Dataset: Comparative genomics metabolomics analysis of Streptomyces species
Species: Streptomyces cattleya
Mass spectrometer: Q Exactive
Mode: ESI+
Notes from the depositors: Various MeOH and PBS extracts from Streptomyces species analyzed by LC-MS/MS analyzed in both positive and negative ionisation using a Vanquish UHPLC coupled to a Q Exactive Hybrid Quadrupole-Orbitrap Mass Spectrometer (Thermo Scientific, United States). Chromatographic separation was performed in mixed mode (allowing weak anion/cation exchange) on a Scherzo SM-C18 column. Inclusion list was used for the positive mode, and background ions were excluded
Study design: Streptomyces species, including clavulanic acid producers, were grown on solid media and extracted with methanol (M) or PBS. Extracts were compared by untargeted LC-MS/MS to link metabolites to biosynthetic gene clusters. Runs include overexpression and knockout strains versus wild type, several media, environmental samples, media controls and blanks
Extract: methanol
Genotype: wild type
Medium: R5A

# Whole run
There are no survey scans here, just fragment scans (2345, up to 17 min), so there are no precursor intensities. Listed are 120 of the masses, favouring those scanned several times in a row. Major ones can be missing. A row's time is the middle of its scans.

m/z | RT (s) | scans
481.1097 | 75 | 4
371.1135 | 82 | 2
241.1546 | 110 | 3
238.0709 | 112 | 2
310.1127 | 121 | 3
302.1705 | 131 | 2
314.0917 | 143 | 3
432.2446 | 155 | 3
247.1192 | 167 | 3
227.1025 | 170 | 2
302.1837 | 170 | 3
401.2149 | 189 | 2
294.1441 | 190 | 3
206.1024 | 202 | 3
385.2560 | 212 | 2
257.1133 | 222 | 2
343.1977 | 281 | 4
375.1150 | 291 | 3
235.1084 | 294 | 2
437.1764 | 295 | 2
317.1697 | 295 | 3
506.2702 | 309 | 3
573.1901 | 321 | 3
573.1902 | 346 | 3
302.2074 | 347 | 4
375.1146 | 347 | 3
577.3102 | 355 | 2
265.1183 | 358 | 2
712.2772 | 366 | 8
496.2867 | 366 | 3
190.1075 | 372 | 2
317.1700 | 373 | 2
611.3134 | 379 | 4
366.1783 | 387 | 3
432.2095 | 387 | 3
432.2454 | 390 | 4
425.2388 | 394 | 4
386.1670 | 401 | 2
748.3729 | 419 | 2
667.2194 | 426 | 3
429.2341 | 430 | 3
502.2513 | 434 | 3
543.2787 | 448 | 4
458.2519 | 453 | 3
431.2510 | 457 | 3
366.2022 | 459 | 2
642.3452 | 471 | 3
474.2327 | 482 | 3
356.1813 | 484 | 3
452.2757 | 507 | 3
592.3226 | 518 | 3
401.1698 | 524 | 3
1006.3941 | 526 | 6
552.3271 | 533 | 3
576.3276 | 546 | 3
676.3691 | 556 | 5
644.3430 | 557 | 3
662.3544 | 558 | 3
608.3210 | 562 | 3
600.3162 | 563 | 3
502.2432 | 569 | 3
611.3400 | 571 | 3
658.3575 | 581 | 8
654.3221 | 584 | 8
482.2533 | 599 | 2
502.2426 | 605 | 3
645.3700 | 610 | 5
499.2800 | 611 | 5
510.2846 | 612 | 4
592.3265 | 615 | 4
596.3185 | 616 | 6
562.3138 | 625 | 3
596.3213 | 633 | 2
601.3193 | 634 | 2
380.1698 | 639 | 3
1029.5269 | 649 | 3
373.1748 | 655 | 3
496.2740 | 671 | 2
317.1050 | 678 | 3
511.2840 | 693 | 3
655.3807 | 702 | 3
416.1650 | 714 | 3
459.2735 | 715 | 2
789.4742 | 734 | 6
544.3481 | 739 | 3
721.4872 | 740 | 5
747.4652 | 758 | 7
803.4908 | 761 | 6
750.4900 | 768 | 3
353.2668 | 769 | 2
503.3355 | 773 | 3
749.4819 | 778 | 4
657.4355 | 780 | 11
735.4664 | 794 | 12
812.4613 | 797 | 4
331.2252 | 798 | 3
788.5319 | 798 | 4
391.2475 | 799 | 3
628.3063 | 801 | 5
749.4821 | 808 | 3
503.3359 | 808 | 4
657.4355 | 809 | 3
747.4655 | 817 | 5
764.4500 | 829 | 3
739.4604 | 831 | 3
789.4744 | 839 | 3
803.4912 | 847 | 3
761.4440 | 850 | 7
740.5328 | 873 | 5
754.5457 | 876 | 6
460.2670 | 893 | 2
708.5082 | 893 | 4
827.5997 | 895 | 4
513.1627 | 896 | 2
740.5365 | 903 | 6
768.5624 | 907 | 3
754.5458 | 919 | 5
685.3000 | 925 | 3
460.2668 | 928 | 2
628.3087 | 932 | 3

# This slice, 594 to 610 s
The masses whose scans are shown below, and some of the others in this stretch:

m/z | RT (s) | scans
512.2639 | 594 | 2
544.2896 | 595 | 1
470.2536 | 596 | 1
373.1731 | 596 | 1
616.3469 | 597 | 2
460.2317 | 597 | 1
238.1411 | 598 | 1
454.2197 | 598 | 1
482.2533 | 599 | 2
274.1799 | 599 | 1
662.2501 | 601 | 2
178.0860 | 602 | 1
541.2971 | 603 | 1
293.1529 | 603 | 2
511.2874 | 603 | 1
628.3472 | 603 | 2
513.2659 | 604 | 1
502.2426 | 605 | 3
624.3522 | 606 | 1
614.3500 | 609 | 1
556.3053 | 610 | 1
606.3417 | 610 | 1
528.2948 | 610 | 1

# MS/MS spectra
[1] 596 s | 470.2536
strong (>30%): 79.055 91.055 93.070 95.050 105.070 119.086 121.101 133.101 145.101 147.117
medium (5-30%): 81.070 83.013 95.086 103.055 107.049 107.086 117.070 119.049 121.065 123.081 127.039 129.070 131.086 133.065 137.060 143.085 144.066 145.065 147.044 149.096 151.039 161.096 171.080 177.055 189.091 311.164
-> Best ion formula, uncertain: C27H36NO6+. (p = 0.81).
Peak formulas, by exact mass: 79.055 C6H7+; 81.070 C6H9+; 83.013 C4H3O2+; 91.055 C7H7+; 93.070 C7H9+; 95.050 C6H7O+; 95.086 C7H11+; 103.055 C8H7+; 105.070 C8H9+; 107.049 C7H7O+; 107.086 C8H11+; 117.070 C9H9+; 119.049 C8H7O+; 119.086 C9H11+; 121.065 C8H9O+; 121.101 C9H13+; 123.081 C8H11O+; 127.039 C6H7O3+; 129.070 C10H9+; 131.086 C10H11+; 133.065 C9H9O+; 133.101 C10H13+; 137.060 C8H9O2+; 143.085 C11H11+; 144.066 C6H10NO3+; 145.065 C10H9O+; 145.101 C11H13+; 147.044 C9H7O2+; 147.117 C11H15+; 149.096 C10H13O+; 151.039 C8H7O3+; 161.096 C11H13O+; 171.080 C12H11O+; 177.055 C10H9O3+; 189.091 C12H13O2+; 311.164 C20H23O3+

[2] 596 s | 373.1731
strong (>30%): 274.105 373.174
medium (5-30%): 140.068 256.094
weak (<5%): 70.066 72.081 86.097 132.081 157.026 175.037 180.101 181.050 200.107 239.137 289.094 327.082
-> C18H26N2NaO5+; most likely C18H26N2O5 as [M+Na]+. No structure assigned. (p = 0.99). Class: Carboxylic acids and derivatives.
Peak formulas, by exact mass: 72.081 C4H10N+; 86.097 C5H12N+; 132.081 C9H10N+; 140.068 C5H11NNaO2+; 175.037 C8H8NaO3+; 180.101 C10H14NO2+; 200.107 C13H14NO+; 239.137 C10H20N2NaO3+; 256.094 C13H15NNaO3+; 274.105 C13H17NNaO4+ loss of C5H9NO; 373.174 C18H26N2NaO5+ (precursor)

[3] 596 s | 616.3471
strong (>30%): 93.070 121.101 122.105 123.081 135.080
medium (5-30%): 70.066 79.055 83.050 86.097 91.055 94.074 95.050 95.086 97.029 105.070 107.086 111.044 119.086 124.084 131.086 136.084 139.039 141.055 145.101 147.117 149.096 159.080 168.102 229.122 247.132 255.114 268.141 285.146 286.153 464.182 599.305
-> Tentative formulas, best first: C34H50NO9+, score 0.32. Low-mass fragments fit 159.080 C11H11O+, 149.096 C10H13O+, 147.117 C11H15+, 145.101 C11H13+, 141.055 C7H9O3+, 139.039 C7H7O3+, 135.080 C9H11O+, 131.086 C10H11+, 123.081 C8H11O+, 121.101 C9H13+, 119.086 C9H11+, 111.044 C6H7O2+, 107.086 C8H11+, 105.070 C8H9+, 97.029 C5H5O2+, 95.050 C6H7O+, 93.070 C7H9+, 91.055 C7H7+, 86.097 C5H12N+, 83.050 C5H7O+, 79.055 C6H7+.

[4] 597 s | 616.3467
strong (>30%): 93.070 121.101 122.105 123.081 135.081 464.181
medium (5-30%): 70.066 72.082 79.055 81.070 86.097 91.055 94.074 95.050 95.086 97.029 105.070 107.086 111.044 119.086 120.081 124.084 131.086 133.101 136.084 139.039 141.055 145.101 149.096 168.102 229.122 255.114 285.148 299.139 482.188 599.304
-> Low-mass fragments fit 168.102 C9H14NO2+, 149.096 C10H13O+, 145.101 C11H13+, 141.055 C7H9O3+, 139.039 C7H7O3+, 135.081 C9H11O+, 133.101 C10H13+, 131.086 C10H11+, 123.081 C8H11O+, 121.101 C9H13+, 120.081 C8H10N+, 119.086 C9H11+, 111.044 C6H7O2+, 107.086 C8H11+, 105.070 C8H9+, 97.029 C5H5O2+, 95.086 C7H11+, 95.050 C6H7O+, 93.070 C7H9+, 91.055 C7H7+, 81.070 C6H9+.

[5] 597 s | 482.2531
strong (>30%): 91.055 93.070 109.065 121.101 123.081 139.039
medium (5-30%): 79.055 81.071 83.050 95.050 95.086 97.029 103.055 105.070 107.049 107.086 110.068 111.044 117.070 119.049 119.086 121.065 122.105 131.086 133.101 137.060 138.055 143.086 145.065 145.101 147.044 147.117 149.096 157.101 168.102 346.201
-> Tentative formulas, best first: C28H36NO6+, score 0.69. The first would be C28H35NO6 as [M+H]+. Assuming C28H36NO6+: fragment formulas: 346.201 C20H28NO4+, 168.102 C9H14NO2+, 157.101 C12H13+, 149.096 C10H13O+, 147.117 C11H15+, 147.044 C9H7O2+, 145.101 C11H13+, 145.065 C10H9O+, 143.086 C11H11+, 139.039 C7H7O3+, 138.055 C7H8NO2+, 137.060 C8H9O2+, 133.101 C10H13+, 131.086 C10H11+, 123.081 C8H11O+, 121.101 C9H13+, 121.065 C8H9O+, 119.086 C9H11+, 119.049 C8H7O+, 117.070 C9H9+, 111.044 C6H7O2+, 109.065 C7H9O+, 107.086 C8H11+, 107.049 C7H7O+, 105.070 C8H9+, 103.055 C8H7+, 97.029 C5H5O2+, 95.086 C7H11+, 95.050 C6H7O+, 93.070 C7H9+, 91.055 C7H7+, 83.050 C5H7O+, 81.071 C6H9+, 79.055 C6H7+.

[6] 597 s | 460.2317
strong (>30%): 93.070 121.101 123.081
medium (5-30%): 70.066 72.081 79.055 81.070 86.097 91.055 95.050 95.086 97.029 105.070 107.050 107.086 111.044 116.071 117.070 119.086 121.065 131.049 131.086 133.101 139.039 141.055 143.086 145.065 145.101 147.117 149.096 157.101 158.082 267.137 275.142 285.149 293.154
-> Tentative formulas, best first: C25H34NO7+, score 0.19. Low-mass fragments fit 158.082 C7H12NO3+, 157.101 C12H13+, 149.096 C10H13O+, 147.117 C11H15+, 145.101 C11H13+, 143.086 C11H11+, 141.055 C7H9O3+, 139.039 C7H7O3+, 133.101 C10H13+, 131.086 C10H11+, 123.081 C8H11O+, 121.101 C9H13+, 121.065 C8H9O+, 119.086 C9H11+, 117.070 C9H9+, 116.071 C5H10NO2+, 111.044 C6H7O2+, 107.086 C8H11+, 107.050 C7H7O+, 105.070 C8H9+, 97.029 C5H5O2+, 95.086 C7H11+, 95.050 C6H7O+, 93.070 C7H9+, 91.055 C7H7+, 86.097 C5H12N+, 81.070 C6H9+.

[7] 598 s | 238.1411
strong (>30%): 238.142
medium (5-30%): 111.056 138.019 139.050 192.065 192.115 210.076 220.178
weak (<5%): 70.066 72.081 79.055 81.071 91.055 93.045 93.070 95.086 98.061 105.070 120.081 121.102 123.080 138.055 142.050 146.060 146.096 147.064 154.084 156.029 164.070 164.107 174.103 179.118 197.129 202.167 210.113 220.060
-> Low-mass fragments fit 164.107 C10H14NO+, 98.061 C5H8NO+, 95.086 C7H11+, 81.071 C6H9+.

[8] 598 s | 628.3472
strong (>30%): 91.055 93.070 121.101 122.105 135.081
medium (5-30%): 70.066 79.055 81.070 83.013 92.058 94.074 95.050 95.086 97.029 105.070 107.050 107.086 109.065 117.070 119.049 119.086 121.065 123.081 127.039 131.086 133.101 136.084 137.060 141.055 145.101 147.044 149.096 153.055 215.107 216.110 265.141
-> Tentative formulas, best first: C35H50NO9+, score 0.44. Low-mass fragments fit 153.055 C8H9O3+, 149.096 C10H13O+, 145.101 C11H13+, 141.055 C7H9O3+, 135.081 C9H11O+, 133.101 C10H13+, 131.086 C10H11+, 127.039 C6H7O3+, 123.081 C8H11O+, 121.101 C9H13+, 121.065 C8H9O+, 119.086 C9H11+, 117.070 C9H9+, 109.065 C7H9O+, 107.086 C8H11+, 107.050 C7H7O+, 105.070 C8H9+, 97.029 C5H5O2+, 95.086 C7H11+, 95.050 C6H7O+, 93.070 C7H9+, 91.055 C7H7+, 83.013 C4H3O2+, 81.070 C6H9+.

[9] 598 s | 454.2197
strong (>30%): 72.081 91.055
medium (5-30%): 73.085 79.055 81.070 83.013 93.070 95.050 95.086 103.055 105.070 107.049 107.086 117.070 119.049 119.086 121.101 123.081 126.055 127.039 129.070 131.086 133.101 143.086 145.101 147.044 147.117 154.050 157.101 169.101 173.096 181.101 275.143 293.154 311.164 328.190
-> Low-mass fragments fit 173.096 C12H13O+, 157.101 C12H13+, 154.050 C7H8NO3+, 147.117 C11H15+, 145.101 C11H13+, 143.086 C11H11+, 133.101 C10H13+, 131.086 C10H11+, 129.070 C10H9+, 127.039 C6H7O3+, 126.055 C6H8NO2+, 123.081 C8H11O+, 121.101 C9H13+, 119.086 C9H11+, 117.070 C9H9+, 107.086 C8H11+, 107.049 C7H7O+, 105.070 C8H9+, 103.055 C8H7+, 95.086 C7H11+, 95.050 C6H7O+, 93.070 C7H9+, 91.055 C7H7+, 83.013 C4H3O2+, 81.070 C6H9+, 79.055 C6H7+.

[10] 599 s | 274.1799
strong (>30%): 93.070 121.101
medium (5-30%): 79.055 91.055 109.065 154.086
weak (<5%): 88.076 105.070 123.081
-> C17H24NO2+; most likely C17H23NO2 as [M+H]+. No structure assigned. (p = 0.75).
Peak formulas, by exact mass: 79.055 C6H7+; 91.055 C7H7+; 93.070 C7H9+; 109.065 C7H9O+; 121.101 C9H13+; 154.086 C8H12NO2+

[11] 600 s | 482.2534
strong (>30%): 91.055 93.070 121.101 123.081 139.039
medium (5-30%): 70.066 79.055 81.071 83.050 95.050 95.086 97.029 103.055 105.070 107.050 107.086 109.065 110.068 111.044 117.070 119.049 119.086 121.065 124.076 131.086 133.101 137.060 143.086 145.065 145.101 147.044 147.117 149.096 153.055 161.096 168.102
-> Best ion formula, uncertain: C28H36NO6+. Another ion of the same compound would help confirm this. (p = 0.61).
Peak formulas, by exact mass: 70.066 C4H8N+; 79.055 C6H7+; 81.071 C6H9+; 83.050 C5H7O+; 91.055 C7H7+; 93.070 C7H9+; 95.050 C6H7O+; 95.086 C7H11+; 97.029 C5H5O2+; 103.055 C8H7+; 105.070 C8H9+; 107.050 C7H7O+; 107.086 C8H11+; 109.065 C7H9O+; 111.044 C6H7O2+; 117.070 C9H9+; 119.049 C8H7O+; 119.086 C9H11+; 121.065 C8H9O+; 121.101 C9H13+; 123.081 C8H11O+; 124.076 C7H10NO+; 131.086 C10H11+; 133.101 C10H13+; 137.060 C8H9O2+; 139.039 C7H7O3+; 143.086 C11H11+; 145.065 C10H9O+; 145.101 C11H13+; 147.044 C9H7O2+; 147.117 C11H15+; 149.096 C10H13O+; 153.055 C8H9O3+; 161.096 C11H13O+; 168.102 C9H14NO2+

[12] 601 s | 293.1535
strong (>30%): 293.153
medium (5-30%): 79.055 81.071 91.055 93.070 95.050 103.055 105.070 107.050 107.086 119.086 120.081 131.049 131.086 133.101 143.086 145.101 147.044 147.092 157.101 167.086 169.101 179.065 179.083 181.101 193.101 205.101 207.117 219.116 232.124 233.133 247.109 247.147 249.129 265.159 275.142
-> Losses from the precursor: CO to 265.159, CH2O2 to 247.147, C2H4O2 to 233.133. Low-mass fragments fit 169.101 C13H13+, 157.101 C12H13+, 147.092 C9H11N2+, 145.101 C11H13+, 143.086 C11H11+, 133.101 C10H13+, 131.086 C10H11+, 120.081 C8H10N+, 119.086 C9H11+, 107.086 C8H11+, 107.050 C7H7O+, 105.070 C8H9+, 103.055 C8H7+, 95.050 C6H7O+, 93.070 C7H9+, 91.055 C7H7+, 79.055 C6H7+.

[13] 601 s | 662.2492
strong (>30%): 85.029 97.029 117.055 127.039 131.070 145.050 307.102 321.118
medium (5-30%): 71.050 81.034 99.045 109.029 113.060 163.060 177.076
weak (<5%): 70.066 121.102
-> C25H44NO19+; most likely C25H40O19 as [M+NH4]+. No structure assigned. (p = 0.99).
Peak formulas, by exact mass: 71.050 C4H7O+; 81.034 C5H5O+; 85.029 C4H5O2+; 97.029 C5H5O2+; 99.045 C5H7O2+; 109.029 C6H5O2+; 113.060 C6H9O2+; 117.055 C5H9O3+; 127.039 C6H7O3+; 131.070 C6H11O3+; 145.050 C6H9O4+; 163.060 C6H11O5+; 177.076 C7H13O5+; 307.102 C12H19O9+; 321.118 C13H21O9+

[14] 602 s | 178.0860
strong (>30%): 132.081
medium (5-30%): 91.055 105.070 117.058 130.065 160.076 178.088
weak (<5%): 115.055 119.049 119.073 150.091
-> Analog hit: 1,5-isoquinolinediol | O=c1[nH]ccc2c(O)cccc12 | [M+H]+ | delta +16.0313 | +CH4. 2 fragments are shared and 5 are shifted. Ion C10H12NO2+, neutral C10H11NO2. Treat the relationship as a lead only.
Peak formulas, by exact mass: 91.055 C7H7+ loss of C3H5NO2; 105.070 C8H9+ loss of C2H3NO2; 132.081 C9H10N+ loss of CH2O2; 150.091 C9H12NO+ loss of CO; 160.076 C10H10NO+ loss of H2O; 178.088 C10H12NO2+ (precursor)

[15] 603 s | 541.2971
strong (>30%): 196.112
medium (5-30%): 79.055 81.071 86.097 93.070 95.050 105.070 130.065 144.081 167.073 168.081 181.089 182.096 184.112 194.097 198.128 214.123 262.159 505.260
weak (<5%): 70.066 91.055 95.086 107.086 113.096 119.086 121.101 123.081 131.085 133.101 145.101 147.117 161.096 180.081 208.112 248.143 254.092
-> Tentative formulas, best first: C23H45N2O12+, score 0.11. Low-mass fragments fit 144.081 C10H10N+, 130.065 C9H8N+, 105.070 C8H9+, 95.050 C6H7O+, 93.070 C7H9+, 86.097 C5H12N+, 81.071 C6H9+, 79.055 C6H7+.

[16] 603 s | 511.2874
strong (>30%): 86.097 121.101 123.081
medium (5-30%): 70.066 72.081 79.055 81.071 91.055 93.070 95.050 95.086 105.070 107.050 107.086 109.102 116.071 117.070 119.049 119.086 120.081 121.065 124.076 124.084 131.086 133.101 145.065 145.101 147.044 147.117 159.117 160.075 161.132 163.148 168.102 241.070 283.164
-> Tentative formulas, best first: C22H43N2O11+, score 0.15. Low-mass fragments fit 163.148 C12H19+, 161.132 C12H17+, 159.117 C12H15+, 147.117 C11H15+, 145.101 C11H13+, 133.101 C10H13+, 131.086 C10H11+, 124.076 C7H10NO+, 123.081 C8H11O+, 121.101 C9H13+, 121.065 C8H9O+, 120.081 C8H10N+, 119.086 C9H11+, 117.070 C9H9+, 116.071 C5H10NO2+, 109.102 C8H13+, 107.086 C8H11+, 107.050 C7H7O+, 105.070 C8H9+, 95.086 C7H11+, 95.050 C6H7O+, 93.070 C7H9+, 91.055 C7H7+, 86.097 C5H12N+.

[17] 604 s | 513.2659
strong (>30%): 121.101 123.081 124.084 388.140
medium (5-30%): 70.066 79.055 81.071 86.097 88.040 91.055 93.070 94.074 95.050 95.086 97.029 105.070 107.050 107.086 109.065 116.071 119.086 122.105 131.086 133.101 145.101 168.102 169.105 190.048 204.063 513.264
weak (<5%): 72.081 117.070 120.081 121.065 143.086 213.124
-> Low-mass fragments fit 145.101 C11H13+, 133.101 C10H13+, 131.086 C10H11+, 123.081 C8H11O+, 121.101 C9H13+, 119.086 C9H11+, 116.071 C5H10NO2+, 109.065 C7H9O+, 107.086 C8H11+, 107.050 C7H7O+, 105.070 C8H9+, 97.029 C5H5O2+, 95.086 C7H11+, 95.050 C6H7O+, 93.070 C7H9+, 91.055 C7H7+, 88.040 C3H6NO2+, 86.097 C5H12N+, 79.055 C6H7+.

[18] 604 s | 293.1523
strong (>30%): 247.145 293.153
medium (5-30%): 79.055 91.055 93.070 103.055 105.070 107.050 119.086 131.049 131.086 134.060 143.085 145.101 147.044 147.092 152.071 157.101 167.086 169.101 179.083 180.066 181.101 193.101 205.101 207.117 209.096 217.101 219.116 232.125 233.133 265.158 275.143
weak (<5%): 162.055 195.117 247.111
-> Losses from the precursor: H2O to 275.143, CO to 265.158, C2H6O to 247.111, C2H4O2 to 233.133. Low-mass fragments fit 169.101 C13H13+, 157.101 C12H13+, 147.092 C9H11N2+, 145.101 C11H13+, 143.085 C11H11+, 131.086 C10H11+, 119.086 C9H11+, 107.050 C7H7O+, 105.070 C8H9+, 103.055 C8H7+, 93.070 C7H9+, 91.055 C7H7+.

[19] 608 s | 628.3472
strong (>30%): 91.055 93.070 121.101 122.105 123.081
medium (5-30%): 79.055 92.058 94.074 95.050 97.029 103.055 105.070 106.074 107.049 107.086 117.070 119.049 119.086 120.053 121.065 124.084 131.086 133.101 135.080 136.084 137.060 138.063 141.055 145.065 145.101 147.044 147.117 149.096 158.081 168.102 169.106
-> Tentative formulas, best first: C35H50NO9+, score 0.28. Low-mass fragments fit 158.081 C7H12NO3+, 149.096 C10H13O+, 147.117 C11H15+, 145.101 C11H13+, 141.055 C7H9O3+, 135.080 C9H11O+, 133.101 C10H13+, 131.086 C10H11+, 123.081 C8H11O+, 121.101 C9H13+, 121.065 C8H9O+, 119.086 C9H11+, 117.070 C9H9+, 107.086 C8H11+, 107.049 C7H7O+, 105.070 C8H9+, 103.055 C8H7+, 97.029 C5H5O2+, 95.050 C6H7O+, 93.070 C7H9+, 91.055 C7H7+, 79.055 C6H7+.

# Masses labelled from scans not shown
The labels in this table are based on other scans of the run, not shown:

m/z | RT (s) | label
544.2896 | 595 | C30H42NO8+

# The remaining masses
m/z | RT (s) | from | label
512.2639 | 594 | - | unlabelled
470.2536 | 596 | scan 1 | tentatively C27H36NO6+
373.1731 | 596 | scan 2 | probably C18H26N2O5 [M+Na]+
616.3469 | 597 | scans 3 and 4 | unlabelled
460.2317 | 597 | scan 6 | unlabelled
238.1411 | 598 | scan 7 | unlabelled
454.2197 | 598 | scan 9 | unlabelled
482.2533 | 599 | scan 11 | tentatively C28H36NO6+
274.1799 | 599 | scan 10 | probably C17H23NO2 [M+H]+
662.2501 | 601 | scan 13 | probably C25H40O19 [M+NH4]+
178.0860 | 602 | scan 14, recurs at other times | probably C10H11NO2 [M+H]+ (perhaps background, or a peak's tail)
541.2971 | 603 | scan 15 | unlabelled
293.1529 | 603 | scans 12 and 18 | unlabelled
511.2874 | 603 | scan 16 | unlabelled
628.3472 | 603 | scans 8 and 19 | unlabelled
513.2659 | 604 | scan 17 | unlabelled
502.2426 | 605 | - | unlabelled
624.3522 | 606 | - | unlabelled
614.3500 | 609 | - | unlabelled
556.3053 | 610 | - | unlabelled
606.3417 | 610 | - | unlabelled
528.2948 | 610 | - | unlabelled